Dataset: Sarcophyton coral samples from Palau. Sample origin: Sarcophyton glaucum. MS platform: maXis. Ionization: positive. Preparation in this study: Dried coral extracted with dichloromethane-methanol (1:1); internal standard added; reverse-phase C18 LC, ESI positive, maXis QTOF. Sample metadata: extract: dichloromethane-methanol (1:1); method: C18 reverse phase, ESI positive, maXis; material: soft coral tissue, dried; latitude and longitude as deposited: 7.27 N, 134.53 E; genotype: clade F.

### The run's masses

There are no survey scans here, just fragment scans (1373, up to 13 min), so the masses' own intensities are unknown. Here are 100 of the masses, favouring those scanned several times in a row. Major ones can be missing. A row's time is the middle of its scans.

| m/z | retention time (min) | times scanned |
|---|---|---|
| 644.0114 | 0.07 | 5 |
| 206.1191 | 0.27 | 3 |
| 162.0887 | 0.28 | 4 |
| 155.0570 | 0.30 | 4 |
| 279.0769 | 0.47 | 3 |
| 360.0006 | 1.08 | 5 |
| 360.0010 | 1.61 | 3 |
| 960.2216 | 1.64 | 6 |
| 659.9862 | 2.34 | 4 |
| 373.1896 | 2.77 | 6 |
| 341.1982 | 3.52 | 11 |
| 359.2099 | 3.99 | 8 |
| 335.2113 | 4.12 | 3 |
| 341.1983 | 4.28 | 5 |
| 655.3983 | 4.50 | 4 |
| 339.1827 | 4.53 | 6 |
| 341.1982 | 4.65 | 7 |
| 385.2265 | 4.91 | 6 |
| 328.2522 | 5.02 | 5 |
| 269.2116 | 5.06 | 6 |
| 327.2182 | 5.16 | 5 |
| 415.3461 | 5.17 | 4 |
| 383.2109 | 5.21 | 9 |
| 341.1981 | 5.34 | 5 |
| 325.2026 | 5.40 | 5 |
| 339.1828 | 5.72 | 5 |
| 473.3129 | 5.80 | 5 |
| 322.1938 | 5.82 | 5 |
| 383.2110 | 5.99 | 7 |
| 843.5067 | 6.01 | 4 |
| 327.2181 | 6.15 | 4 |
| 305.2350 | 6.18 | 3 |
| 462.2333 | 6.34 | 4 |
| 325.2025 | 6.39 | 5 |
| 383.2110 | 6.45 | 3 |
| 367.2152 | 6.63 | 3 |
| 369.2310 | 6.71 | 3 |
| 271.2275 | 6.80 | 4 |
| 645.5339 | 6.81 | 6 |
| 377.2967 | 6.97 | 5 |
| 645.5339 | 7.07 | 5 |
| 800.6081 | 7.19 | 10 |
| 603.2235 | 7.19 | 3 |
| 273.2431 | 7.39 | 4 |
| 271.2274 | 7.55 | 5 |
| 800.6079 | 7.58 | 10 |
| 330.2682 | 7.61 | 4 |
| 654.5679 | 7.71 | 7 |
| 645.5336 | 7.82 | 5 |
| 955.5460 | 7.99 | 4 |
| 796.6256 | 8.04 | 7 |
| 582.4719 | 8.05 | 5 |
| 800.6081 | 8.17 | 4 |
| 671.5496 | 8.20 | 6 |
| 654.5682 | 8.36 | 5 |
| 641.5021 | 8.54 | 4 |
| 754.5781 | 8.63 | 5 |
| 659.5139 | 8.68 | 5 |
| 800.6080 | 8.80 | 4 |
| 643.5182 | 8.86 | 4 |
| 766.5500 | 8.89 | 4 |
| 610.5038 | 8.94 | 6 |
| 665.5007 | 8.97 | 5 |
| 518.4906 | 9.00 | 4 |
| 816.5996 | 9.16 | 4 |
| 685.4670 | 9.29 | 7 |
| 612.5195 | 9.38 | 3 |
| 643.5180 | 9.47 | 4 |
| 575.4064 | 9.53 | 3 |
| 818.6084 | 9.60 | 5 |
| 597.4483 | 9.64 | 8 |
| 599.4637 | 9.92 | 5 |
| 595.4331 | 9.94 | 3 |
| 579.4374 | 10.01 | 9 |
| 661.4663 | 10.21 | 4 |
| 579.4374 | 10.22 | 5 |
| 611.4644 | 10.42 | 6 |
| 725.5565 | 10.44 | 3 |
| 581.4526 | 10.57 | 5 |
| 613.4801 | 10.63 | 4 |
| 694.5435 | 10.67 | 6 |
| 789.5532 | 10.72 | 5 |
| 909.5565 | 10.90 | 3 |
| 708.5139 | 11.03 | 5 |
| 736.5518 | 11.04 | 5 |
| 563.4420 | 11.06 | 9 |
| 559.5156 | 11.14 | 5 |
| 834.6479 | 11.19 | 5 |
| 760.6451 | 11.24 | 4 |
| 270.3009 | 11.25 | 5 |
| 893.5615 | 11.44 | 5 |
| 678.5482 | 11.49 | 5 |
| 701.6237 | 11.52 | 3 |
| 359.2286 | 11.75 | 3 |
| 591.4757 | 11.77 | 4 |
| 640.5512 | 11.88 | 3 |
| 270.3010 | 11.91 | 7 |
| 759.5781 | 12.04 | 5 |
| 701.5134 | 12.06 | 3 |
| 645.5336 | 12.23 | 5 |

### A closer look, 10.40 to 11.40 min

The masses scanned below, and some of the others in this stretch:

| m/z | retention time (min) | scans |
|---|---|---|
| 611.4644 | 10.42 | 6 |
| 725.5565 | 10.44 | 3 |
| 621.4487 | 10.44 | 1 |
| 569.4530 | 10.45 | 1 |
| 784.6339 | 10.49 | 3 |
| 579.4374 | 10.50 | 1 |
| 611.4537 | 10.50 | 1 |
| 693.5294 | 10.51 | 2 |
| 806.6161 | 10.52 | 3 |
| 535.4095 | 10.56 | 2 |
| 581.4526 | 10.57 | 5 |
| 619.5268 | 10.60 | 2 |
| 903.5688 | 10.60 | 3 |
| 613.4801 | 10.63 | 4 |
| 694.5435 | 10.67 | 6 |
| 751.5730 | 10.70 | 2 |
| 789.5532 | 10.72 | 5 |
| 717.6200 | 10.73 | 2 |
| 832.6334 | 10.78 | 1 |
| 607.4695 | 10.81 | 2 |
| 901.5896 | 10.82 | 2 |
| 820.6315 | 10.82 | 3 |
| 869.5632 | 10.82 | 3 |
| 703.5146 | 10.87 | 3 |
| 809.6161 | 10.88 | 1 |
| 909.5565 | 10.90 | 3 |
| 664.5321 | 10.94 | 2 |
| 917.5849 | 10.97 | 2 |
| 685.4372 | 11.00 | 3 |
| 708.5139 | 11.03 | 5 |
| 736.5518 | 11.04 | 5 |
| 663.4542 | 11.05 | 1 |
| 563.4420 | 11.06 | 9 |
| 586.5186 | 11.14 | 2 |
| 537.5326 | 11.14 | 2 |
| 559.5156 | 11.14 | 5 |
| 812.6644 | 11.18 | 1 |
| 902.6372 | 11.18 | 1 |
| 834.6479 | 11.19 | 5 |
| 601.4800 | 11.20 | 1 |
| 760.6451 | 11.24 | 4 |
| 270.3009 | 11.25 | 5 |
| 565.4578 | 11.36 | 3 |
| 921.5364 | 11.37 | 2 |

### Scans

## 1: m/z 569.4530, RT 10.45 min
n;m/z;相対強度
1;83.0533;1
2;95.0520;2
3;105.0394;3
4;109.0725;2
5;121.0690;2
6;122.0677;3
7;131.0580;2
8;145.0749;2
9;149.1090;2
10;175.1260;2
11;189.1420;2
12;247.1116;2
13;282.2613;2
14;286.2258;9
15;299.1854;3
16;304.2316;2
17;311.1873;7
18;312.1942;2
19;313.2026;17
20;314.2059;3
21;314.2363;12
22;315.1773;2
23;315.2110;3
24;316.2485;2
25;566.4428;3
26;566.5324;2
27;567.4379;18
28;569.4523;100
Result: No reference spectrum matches. Formula: undetermined.

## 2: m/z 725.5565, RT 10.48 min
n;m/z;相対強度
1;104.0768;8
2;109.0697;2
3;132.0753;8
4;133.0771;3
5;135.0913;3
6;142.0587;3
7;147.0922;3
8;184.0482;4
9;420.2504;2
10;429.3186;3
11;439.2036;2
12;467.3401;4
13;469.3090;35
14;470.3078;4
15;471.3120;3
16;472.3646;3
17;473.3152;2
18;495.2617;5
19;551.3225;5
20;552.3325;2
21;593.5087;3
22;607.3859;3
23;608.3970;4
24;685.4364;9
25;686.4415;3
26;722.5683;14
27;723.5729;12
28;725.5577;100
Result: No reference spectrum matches. Formula: undetermined. Fragments with one fitting formula: 147.0922 C9H11N2+, 135.0913 C8H11N2+.

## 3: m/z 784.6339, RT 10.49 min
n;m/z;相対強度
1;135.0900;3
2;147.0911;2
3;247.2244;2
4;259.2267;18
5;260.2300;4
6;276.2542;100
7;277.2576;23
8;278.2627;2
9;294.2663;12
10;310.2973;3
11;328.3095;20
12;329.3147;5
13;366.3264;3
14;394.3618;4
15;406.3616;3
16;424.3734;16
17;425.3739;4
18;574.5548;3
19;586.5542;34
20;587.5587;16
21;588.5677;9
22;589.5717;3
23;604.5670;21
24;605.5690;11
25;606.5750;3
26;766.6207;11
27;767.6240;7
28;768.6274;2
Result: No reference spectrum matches. Formula: undetermined. Neutral losses: H2O to 766.6207, C6H12O6 to 604.5670.

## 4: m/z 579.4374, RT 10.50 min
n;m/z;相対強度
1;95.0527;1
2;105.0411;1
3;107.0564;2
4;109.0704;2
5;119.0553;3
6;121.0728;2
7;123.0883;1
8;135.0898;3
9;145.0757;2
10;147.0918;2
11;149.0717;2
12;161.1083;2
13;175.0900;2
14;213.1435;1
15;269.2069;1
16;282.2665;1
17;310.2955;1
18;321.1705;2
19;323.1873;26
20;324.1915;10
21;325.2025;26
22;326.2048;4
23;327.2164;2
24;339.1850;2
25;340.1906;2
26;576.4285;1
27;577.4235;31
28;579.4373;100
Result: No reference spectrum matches. Formula: undetermined. Fragments with one fitting formula: 147.0918 C9H11N2+, 145.0757 C9H9N2+.

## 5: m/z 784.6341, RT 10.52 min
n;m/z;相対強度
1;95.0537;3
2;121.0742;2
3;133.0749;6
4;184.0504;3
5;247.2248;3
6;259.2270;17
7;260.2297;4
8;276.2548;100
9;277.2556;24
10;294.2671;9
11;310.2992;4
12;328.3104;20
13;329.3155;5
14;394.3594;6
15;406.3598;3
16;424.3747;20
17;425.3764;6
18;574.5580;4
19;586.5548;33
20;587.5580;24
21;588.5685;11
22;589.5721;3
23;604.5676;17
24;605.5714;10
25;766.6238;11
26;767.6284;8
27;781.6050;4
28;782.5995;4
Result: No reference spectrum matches. Formula: undetermined. Neutral losses: H2O to 766.6238, C6H12O6 to 604.5676.

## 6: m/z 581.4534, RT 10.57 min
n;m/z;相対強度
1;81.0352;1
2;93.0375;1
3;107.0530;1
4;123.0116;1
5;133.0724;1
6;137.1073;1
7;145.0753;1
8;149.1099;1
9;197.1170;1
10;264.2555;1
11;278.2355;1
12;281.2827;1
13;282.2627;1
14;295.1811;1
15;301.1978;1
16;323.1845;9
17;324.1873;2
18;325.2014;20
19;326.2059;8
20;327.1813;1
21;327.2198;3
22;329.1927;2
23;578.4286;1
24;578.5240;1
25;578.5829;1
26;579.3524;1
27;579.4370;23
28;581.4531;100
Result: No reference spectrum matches. Candidate ion formulas, none certain: C33H61N2O6+, score 0.14.

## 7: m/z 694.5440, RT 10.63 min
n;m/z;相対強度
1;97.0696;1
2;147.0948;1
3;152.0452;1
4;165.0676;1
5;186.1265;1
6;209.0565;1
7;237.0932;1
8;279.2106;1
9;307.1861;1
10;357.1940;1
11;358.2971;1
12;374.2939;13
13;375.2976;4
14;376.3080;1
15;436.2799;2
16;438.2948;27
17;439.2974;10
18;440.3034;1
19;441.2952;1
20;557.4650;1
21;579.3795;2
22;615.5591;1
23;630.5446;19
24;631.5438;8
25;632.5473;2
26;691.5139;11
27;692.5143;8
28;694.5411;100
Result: Reads as inorganic or metal-containing ion. This scan alone may not settle the call. Estimated probability 0.78.

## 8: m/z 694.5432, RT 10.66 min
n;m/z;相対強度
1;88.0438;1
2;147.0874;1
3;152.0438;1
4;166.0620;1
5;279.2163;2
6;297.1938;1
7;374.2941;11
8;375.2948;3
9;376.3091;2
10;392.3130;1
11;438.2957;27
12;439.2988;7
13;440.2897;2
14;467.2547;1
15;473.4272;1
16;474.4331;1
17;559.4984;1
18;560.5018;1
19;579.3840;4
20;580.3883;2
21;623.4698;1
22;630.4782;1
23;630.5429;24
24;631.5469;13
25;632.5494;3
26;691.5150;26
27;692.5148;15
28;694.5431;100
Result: Reads as inorganic or metal-containing ion. This scan alone may not settle the call. Estimated probability 0.76.

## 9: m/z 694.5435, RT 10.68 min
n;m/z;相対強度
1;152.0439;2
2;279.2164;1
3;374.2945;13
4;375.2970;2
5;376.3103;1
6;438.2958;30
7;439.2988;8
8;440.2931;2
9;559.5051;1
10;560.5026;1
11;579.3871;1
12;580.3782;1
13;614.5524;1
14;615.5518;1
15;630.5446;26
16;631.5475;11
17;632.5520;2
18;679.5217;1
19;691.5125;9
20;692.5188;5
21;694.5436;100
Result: Reads as inorganic or metal-containing ion. This scan alone may not settle the call. Estimated probability 0.77.

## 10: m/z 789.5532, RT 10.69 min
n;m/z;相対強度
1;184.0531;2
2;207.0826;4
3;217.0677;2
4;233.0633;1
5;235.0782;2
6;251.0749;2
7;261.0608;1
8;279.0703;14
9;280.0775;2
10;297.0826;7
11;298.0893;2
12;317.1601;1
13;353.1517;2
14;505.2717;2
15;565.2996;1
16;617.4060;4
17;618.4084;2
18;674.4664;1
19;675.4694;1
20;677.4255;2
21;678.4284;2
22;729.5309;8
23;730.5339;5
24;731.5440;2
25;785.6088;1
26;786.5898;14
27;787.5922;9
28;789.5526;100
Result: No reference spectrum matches. Formula: undetermined. Neutral losses: C2H4O2 to 729.5309.

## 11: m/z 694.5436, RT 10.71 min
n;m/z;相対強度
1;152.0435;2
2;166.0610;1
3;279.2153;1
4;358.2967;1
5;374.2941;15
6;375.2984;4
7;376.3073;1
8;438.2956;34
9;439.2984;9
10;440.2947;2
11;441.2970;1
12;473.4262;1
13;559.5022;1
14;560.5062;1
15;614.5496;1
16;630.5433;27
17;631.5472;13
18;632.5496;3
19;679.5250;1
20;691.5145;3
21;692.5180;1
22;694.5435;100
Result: Reads as inorganic or metal-containing ion. This scan alone may not settle the call. Estimated probability 0.78.

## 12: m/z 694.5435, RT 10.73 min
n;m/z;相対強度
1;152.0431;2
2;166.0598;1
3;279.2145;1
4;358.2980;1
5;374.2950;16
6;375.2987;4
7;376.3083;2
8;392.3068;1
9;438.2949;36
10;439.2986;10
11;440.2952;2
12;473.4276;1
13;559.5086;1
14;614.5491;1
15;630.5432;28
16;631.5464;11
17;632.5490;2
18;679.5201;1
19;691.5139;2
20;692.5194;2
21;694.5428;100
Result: Reads as inorganic or metal-containing ion. This scan alone may not settle the call. Estimated probability 0.77.

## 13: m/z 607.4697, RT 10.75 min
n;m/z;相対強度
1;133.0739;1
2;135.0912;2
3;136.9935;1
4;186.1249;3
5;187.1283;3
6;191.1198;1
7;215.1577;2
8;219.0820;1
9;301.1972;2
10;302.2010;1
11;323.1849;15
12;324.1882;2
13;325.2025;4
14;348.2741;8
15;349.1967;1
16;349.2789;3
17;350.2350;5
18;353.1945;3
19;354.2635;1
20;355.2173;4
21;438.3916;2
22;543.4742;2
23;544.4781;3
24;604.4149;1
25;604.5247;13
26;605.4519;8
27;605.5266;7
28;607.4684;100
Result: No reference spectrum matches. Formula: undetermined. Fragments with one fitting formula: 135.0912 C8H11N2+.

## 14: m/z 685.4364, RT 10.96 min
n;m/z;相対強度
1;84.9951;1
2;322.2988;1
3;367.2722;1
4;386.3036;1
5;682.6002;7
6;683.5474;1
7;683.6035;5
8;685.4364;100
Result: Ion formula C42H63NaO4P+; adduct and structure open. Another ion of the same compound would help confirm this.

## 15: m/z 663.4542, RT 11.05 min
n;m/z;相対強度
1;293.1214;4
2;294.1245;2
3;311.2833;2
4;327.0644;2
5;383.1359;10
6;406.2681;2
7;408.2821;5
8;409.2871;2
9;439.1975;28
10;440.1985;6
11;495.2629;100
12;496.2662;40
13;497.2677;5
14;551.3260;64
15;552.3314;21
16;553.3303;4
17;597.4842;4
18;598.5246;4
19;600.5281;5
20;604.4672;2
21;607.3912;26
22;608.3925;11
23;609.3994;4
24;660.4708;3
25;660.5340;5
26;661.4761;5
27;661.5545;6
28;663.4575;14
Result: Ion formula C42H64O4P+; adduct and structure open. This scan alone may not settle the call.

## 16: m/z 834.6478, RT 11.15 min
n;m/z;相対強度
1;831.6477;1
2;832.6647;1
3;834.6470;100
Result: Tentative composition C47H89NNaO9+. Another ion of the same compound would help confirm this.

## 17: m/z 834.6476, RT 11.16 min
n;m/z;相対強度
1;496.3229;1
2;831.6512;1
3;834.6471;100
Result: Tentative composition C47H89NNaO9+. Another ion of the same compound would help confirm this.

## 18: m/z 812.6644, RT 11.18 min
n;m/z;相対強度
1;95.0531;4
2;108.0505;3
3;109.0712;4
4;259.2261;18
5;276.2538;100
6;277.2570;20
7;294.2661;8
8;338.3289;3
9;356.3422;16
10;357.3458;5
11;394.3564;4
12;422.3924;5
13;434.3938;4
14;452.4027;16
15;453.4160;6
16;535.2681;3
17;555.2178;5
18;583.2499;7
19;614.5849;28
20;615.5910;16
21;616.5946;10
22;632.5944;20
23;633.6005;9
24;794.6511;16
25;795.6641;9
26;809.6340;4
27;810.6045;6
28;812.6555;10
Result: Likely the lipid HexCer 41:2;O3 (C47H89NO9, [M+H]+). Estimated probability 0.74.
Peaks:
259.2261 = C15H31O3+
276.2538 = C15H34NO3+
615.5910 = C38H79O5+
616.5946 = C45H76+•
794.6511 = C47H88NO8+ (loss of H2O)
812.6555 = precursor

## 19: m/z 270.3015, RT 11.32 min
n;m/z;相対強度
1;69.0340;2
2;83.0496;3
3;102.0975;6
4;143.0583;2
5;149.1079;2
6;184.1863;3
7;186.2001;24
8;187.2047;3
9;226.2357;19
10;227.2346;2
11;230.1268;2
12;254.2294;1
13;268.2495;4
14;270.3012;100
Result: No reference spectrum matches. Formula: undetermined. Fragments with one fitting formula: 69.0340 C4H5O+.

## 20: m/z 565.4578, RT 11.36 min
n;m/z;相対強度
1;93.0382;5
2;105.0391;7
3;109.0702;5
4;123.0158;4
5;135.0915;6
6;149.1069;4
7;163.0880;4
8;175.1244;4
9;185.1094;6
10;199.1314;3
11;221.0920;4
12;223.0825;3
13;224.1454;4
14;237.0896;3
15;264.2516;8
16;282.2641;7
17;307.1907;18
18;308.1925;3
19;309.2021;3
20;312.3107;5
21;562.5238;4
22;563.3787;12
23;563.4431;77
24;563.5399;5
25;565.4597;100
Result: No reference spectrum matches. Candidate ion formulas, none certain: C33H61N2O5+, score 0.16. Fragments with one fitting formula: 149.1069 C9H13N2+, 135.0915 C8H11N2+.

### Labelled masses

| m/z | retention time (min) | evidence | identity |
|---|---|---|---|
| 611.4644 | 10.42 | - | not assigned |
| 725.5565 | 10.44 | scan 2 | not assigned |
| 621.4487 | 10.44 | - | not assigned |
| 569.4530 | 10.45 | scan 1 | not assigned |
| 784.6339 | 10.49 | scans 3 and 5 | not assigned |
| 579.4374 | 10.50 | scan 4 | not assigned |
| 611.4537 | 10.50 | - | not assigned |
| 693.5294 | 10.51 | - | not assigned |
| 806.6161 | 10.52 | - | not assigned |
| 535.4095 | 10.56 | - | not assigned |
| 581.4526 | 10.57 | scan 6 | not assigned |
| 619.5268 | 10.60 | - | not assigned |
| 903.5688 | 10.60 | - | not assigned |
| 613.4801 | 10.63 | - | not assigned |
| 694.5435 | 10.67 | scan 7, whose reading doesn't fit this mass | not assigned |
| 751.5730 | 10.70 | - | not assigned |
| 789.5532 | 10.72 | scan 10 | not assigned |
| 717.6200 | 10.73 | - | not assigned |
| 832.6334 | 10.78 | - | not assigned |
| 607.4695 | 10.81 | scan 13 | not assigned |
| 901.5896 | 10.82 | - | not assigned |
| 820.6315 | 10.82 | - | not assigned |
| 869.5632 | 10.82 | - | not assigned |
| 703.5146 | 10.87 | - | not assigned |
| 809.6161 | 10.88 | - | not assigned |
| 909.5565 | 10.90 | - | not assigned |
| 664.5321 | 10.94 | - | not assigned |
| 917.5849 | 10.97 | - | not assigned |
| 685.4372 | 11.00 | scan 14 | probably C42H63NaO4P+ |
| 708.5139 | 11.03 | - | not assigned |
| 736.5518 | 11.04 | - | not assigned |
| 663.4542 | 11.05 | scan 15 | probably C42H64O4P+ |
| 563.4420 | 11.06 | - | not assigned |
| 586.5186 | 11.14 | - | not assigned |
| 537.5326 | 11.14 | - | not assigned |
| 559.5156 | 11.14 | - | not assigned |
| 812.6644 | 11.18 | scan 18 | likely HexCer 41:2;O3, C47H89NO9 [M+H]+ |
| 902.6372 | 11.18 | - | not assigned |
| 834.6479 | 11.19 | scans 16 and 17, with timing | probably [M+Na]+ of the molecule that gives 812.6644 (likely HexCer 41:2;O3) |
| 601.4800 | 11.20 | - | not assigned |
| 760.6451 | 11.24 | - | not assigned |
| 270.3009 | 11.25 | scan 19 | not assigned |
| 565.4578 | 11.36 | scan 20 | not assigned |
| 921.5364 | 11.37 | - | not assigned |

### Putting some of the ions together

- At 11.18 min, 2 masses probably come from one molecule, likely HexCer 41:2;O3 (C47H89NO9): 812.6644 [M+H]+ and 834.6479 [M+Na]+.